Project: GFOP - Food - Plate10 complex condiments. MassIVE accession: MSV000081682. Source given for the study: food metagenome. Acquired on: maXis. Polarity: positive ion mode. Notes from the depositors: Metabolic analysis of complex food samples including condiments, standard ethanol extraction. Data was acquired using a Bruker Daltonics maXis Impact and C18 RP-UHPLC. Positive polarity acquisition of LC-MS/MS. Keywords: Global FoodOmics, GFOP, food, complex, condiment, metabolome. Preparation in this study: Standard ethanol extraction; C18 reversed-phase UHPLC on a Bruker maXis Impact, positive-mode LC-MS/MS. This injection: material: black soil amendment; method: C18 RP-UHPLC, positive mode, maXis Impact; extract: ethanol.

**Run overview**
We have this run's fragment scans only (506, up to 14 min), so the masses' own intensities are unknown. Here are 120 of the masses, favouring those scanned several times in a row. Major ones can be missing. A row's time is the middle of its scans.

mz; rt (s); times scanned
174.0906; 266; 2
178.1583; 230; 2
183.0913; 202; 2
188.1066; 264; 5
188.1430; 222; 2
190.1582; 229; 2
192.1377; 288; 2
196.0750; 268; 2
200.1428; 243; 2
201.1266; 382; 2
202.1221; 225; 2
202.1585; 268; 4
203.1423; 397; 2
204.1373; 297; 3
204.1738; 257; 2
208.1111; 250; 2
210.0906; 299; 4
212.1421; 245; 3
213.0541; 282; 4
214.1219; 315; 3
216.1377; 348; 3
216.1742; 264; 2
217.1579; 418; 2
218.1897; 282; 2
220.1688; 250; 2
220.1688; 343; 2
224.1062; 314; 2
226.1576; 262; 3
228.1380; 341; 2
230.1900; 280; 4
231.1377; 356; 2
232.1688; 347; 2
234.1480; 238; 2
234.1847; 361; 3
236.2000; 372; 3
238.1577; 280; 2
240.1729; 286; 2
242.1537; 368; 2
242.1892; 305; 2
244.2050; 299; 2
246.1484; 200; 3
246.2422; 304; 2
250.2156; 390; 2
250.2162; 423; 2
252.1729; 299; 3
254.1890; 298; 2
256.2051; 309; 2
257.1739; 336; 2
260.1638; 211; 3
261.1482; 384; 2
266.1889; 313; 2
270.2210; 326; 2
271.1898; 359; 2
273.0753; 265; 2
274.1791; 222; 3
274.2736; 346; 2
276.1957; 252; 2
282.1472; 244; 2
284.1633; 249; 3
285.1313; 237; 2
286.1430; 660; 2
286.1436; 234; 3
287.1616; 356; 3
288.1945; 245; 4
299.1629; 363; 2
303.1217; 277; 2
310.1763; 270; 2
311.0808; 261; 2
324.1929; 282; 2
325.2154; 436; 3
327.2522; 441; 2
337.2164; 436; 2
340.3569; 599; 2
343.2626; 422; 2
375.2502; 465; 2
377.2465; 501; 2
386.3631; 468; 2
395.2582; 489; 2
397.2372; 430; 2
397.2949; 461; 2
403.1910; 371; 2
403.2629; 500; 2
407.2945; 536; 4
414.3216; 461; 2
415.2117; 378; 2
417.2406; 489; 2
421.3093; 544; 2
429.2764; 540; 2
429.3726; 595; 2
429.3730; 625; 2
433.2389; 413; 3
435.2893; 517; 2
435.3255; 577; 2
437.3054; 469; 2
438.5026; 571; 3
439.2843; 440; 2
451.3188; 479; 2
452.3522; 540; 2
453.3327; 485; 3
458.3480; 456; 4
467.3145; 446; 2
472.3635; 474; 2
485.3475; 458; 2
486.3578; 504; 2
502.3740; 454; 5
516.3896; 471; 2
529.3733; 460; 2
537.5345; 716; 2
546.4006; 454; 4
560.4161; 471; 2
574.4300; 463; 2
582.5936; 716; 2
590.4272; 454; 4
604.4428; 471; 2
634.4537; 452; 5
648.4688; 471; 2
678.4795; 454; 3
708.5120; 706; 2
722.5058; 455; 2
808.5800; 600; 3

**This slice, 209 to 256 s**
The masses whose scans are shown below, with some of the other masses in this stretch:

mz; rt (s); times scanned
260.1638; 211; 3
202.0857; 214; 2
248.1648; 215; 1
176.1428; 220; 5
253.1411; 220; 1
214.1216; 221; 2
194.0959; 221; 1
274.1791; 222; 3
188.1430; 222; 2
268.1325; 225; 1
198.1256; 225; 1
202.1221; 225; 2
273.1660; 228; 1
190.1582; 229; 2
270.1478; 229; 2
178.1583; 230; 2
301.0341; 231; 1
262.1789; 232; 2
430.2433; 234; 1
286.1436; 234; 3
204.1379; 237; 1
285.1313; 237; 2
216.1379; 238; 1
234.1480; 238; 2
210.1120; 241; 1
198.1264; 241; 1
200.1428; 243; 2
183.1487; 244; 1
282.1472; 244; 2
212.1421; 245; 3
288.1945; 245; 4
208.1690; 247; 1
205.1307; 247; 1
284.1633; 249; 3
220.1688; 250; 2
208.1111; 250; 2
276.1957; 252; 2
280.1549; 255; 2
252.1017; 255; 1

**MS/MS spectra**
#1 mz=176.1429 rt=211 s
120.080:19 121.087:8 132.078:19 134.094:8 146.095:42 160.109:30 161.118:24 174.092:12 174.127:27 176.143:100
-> Best ion formula, uncertain: C12H18N+. The call may need more than this one scan.

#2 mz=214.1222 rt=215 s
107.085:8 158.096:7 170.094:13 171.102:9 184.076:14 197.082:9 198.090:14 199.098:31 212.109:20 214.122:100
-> Low-mass fragments fit 171.102 C9H15O3+, 158.096 C11H12N+, 107.085 C8H11+.

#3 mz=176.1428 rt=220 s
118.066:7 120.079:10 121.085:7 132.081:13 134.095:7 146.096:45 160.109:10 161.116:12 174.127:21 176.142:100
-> Best ion formula, uncertain: C12H18N+. The call may need more than this one scan.

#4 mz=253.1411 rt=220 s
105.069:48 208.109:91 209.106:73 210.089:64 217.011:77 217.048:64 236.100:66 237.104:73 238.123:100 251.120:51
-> Low-mass fragments fit 105.069 C8H9+.

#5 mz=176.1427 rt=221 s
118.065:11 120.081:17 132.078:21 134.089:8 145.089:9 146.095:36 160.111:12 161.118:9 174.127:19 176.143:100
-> Losses from the precursor: C4H8 to 120.081. Low-mass fragments fit 174.127 C12H16N+, 160.111 C11H14N+, 120.081 C8H10N+, 118.065 C8H8N+.

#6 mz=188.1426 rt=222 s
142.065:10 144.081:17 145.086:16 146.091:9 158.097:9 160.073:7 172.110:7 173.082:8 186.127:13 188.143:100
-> Best ion formula, uncertain: C13H18N+.

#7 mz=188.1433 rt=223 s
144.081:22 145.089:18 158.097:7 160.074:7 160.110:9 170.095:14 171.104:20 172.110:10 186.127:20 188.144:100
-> Best ion formula, uncertain: C13H18N+.

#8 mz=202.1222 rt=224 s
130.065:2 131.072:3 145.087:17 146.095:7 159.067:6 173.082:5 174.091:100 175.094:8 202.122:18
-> Tentatively 6-ethoxy-2,4-dimethylquinoline, CCOc1ccc2nc(C)cc(C)c2c1 (C13H15NO, [M+H]+).
Peak formulas, by exact mass: 145.087 C10H11N+•; 174.091 C11H12NO+ (loss of C2H4); 202.122 C13H16NO+ precursor
Candidates for C13H15NO [M+H]+, with the chance of each: 6-ethoxy-2,4-dimethylquinoline, CCOc1ccc2nc(C)cc(C)c2c1, p=0.53; not listed, p=0.47

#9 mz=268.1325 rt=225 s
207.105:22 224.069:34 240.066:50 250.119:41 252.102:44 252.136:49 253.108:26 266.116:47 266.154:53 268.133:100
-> No annotation.

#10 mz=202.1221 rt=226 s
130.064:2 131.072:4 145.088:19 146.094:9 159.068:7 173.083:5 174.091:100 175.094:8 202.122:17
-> Tentatively 6-ethoxy-2,4-dimethylquinoline, CCOc1ccc2nc(C)cc(C)c2c1 (C13H15NO, [M+H]+).
Peak formulas, by exact mass: 145.088 C10H11N+•; 174.091 C11H12NO+ (loss of C2H4); 202.122 C13H16NO+ precursor
Candidates for C13H15NO [M+H]+, with the chance of each: 6-ethoxy-2,4-dimethylquinoline, CCOc1ccc2nc(C)cc(C)c2c1, p=0.53; not listed, p=0.47

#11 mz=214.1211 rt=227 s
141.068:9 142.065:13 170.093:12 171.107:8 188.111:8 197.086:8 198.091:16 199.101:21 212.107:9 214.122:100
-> Low-mass fragments fit 142.065 C10H8N+.

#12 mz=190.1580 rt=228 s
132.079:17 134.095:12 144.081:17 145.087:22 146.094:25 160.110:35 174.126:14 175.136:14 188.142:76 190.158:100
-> Best ion formula, uncertain: C13H20N+. The call may need more than this one scan.

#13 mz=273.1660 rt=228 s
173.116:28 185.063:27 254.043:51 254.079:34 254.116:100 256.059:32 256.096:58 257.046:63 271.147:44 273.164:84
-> No annotation.

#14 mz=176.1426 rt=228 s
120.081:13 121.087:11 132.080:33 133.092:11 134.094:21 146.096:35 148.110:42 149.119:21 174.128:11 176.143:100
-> Best ion formula, uncertain: C12H18N+.

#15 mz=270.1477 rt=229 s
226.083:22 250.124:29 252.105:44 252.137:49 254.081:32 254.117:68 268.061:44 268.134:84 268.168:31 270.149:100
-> Losses from the precursor: H2O to 252.137. Candidate ion formulas, none certain: C17H20NO2+, score 0.63. Top candidate: [M+H]+ of C17H19NO2. Assuming C17H20NO2+: assigned ions: 254.117 C16H16NO2+, 252.137 C17H18NO+.

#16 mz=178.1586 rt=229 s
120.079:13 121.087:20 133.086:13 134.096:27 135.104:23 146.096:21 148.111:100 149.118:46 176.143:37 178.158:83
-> Best ion formula, uncertain: C12H20N+. The call may need more than this one scan.
Peak formulas, by exact mass: 134.096 C9H12N+ (loss of C3H8); 135.104 C9H13N+•; 148.111 C10H14N+ (loss of C2H6); 178.158 C12H20N+ precursor

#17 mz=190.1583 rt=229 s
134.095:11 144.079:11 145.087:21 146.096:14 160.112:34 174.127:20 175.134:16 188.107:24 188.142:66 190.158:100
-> Best ion formula, uncertain: C13H20N+.

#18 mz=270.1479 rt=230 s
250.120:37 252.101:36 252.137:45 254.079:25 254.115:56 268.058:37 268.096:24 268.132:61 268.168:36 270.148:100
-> Losses from the precursor: H2O to 252.137.

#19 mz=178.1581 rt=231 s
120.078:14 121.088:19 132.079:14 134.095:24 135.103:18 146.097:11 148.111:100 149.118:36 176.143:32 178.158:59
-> Low-mass fragments fit 149.118 C7H17O3+.

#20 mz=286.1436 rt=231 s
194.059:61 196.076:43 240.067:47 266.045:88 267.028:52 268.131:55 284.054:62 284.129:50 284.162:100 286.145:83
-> Ion C17H20NO3+, likely [M+H]+ of C17H19NO3; structure open.

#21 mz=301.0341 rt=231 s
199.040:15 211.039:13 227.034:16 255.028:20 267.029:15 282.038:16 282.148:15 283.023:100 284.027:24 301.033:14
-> The ion is C15H9O7+.
Peak formulas, by exact mass: 199.040 C12H7O3+; 211.039 C13H7O3+ (loss of C2H2O4); 227.034 C13H7O4+ (loss of C2H2O3); 301.033 C15H9O7+ precursor

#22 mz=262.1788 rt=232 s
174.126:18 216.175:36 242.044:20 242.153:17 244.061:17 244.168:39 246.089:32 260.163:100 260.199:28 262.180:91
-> Best ion formula, uncertain: C16H24NO2+.

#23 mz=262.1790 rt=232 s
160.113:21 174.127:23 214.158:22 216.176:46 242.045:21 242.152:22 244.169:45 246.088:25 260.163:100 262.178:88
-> Best ion formula, uncertain: C16H24NO2+.

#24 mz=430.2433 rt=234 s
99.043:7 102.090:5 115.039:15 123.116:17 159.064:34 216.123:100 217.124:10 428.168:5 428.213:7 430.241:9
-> Best ion formula, uncertain: C21H36NO8+. This scan alone may not settle the call.
Peak formulas, by exact mass: 102.090 C5H12NO+; 115.039 C5H7O3+; 159.064 C7H11O4+; 216.123 C10H18NO4+; 430.241 C21H36NO8+ precursor
Candidates for C21H35NO8 [M+H]+, with the chance of each: COC(=O)CCC(=O)OCCN1C(C)(C)CC(OC(=O)CCC(=O)OC)CC1(C)C, p=0.27; CC1(C)CC(OC(=O)CCCC(=O)O)CC(C)(C)N1CCOC(=O)CCCC(=O)O (in silico), p=0.03; not listed, p=0.70

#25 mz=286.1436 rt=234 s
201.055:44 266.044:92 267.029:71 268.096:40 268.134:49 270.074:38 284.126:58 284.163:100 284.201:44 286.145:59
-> Best ion formula, uncertain: C17H20NO3+. This scan alone may not settle the call.

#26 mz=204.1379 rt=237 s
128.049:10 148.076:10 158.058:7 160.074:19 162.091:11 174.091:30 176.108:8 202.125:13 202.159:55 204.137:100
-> Best ion formula, uncertain: C13H18NO+.

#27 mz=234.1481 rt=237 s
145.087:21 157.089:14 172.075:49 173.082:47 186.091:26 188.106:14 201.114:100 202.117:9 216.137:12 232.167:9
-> The ion is C14H20NO2+. Likely class: Indoles and derivatives.
Peak formulas, by exact mass: 157.089 C11H11N+•; 172.075 C11H10NO+; 186.091 C12H12NO+; 188.106 C12H14NO+ (loss of C2H6O); 201.114 C13H15NO+•; 216.137 C14H18NO+ (loss of H2O)

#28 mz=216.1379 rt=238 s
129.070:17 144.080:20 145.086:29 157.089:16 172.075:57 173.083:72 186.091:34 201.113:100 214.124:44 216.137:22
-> The ion is C14H18NO+.

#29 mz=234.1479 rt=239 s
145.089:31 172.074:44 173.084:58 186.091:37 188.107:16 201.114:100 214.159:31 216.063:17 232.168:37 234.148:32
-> Best ion formula, uncertain: C14H20NO2+.
Peak formulas, by exact mass: 145.089 C10H11N+•; 172.074 C11H10NO+; 173.084 C11H11NO+•; 186.091 C12H12NO+; 188.107 C12H14NO+ (loss of C2H6O); 201.114 C13H15NO+•; 234.148 C14H20NO2+ precursor

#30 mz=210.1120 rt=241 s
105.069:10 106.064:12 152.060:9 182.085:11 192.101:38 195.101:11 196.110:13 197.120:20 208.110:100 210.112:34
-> Best ion formula, uncertain: C11H16NO3+.

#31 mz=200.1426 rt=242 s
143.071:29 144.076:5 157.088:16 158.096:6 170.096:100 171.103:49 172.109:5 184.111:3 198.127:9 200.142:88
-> Best ion formula, uncertain: C14H18N+. The call may need more than this one scan.
Peak formulas, by exact mass: 157.088 C11H11N+•; 158.096 C11H12N+ (loss of C3H6); 170.096 C12H12N+ (loss of C2H6); 200.142 C14H18N+ precursor

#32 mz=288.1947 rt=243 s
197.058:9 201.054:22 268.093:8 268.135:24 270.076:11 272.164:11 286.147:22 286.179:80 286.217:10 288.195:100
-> Candidate ion formulas, none certain: C18H26NO2+, score 0.25.

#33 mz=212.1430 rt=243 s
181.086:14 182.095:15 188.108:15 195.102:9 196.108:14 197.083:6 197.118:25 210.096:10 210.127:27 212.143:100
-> Ion C15H18N+, likely [M+H]+ of C15H17N; structure open.

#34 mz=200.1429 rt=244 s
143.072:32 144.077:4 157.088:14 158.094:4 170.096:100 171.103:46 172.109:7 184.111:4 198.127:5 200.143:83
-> Ion C14H18N+, likely [M+H]+ of C14H17N; structure open. Likely class: Quinolines and derivatives.
Peak formulas, by exact mass: 143.072 C10H9N+•; 157.088 C11H11N+•; 170.096 C12H12N+ (loss of C2H6); 200.143 C14H18N+ precursor

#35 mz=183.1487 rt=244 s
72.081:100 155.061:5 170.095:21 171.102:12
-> Ion C10H19N2O+, likely [M+H]+ of C10H18N2O; structure open.
Peak formulas, by exact mass: 72.081 C4H10N+

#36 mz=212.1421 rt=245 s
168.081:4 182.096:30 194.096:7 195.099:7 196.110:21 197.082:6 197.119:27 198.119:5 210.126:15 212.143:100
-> Best ion formula, uncertain: C15H18N+. This scan alone may not settle the call.

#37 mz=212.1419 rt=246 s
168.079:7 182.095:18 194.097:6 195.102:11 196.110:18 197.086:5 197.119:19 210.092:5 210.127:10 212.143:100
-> Best ion formula, uncertain: C15H18N+. This scan alone may not settle the call.

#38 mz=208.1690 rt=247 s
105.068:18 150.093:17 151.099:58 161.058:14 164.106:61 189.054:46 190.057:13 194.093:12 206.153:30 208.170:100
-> Ion C13H22NO+, likely [M+H]+ of C13H21NO; structure open.

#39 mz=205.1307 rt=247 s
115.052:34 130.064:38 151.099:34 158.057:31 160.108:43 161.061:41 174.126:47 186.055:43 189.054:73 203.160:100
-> Comes out with scan 35, and the two masses fit one molecule, C10H18N2O, as [M+H]+ there and [M+Na]+ here. The ion is then C10H18N2NaO+.

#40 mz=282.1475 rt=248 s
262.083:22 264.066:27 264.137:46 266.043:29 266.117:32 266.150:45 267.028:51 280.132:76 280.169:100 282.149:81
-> Losses from the precursor: H2O to 264.137.

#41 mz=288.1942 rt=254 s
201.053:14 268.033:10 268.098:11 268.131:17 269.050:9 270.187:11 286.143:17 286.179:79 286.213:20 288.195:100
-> Candidate ion formulas, none certain: C18H26NO2+, score 0.26.

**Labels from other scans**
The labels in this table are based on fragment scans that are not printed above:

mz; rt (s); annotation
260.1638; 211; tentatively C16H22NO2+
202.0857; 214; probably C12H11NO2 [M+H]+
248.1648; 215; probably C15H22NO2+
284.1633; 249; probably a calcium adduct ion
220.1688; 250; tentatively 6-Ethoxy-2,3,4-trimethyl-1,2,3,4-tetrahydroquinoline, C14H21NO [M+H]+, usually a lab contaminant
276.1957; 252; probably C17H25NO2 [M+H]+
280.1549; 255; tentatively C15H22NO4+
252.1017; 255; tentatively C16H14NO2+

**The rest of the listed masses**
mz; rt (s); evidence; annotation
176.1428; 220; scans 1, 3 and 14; tentatively C12H18N+
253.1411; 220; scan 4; no label
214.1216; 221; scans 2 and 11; no label
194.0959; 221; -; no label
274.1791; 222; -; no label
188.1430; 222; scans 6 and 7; tentatively C13H18N+
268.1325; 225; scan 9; no label
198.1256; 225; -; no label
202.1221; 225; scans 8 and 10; tentatively 6-ethoxy-2,4-dimethylquinoline, C13H15NO [M+H]+
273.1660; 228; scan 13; no label
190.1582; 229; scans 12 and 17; tentatively C13H20N+
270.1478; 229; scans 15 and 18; no label
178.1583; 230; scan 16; tentatively C12H20N+
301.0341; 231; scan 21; C15H9O7+
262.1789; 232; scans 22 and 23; tentatively C16H24NO2+
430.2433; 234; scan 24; tentatively C21H36NO8+
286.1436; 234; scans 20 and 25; probably C17H19NO3 [M+H]+
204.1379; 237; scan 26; tentatively C13H18NO+
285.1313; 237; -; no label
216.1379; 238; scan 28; probably C14H18NO+
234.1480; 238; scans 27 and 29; C14H20NO2+
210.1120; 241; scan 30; tentatively C11H16NO3+
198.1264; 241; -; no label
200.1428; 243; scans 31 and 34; probably C14H17N [M+H]+
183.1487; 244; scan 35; probably C10H18N2O [M+H]+
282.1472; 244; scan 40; no label
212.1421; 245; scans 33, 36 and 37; probably C15H17N [M+H]+
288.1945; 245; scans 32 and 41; no label
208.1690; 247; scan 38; probably C13H21NO [M+H]+
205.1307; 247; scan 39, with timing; probably [M+Na]+ of the molecule that gives 183.1487 (C10H18N2O)
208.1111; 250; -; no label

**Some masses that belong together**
- At 244 s, 2 masses probably come from one molecule, C10H18N2O: 183.1487 [M+H]+ and 205.1307 [M+Na]+.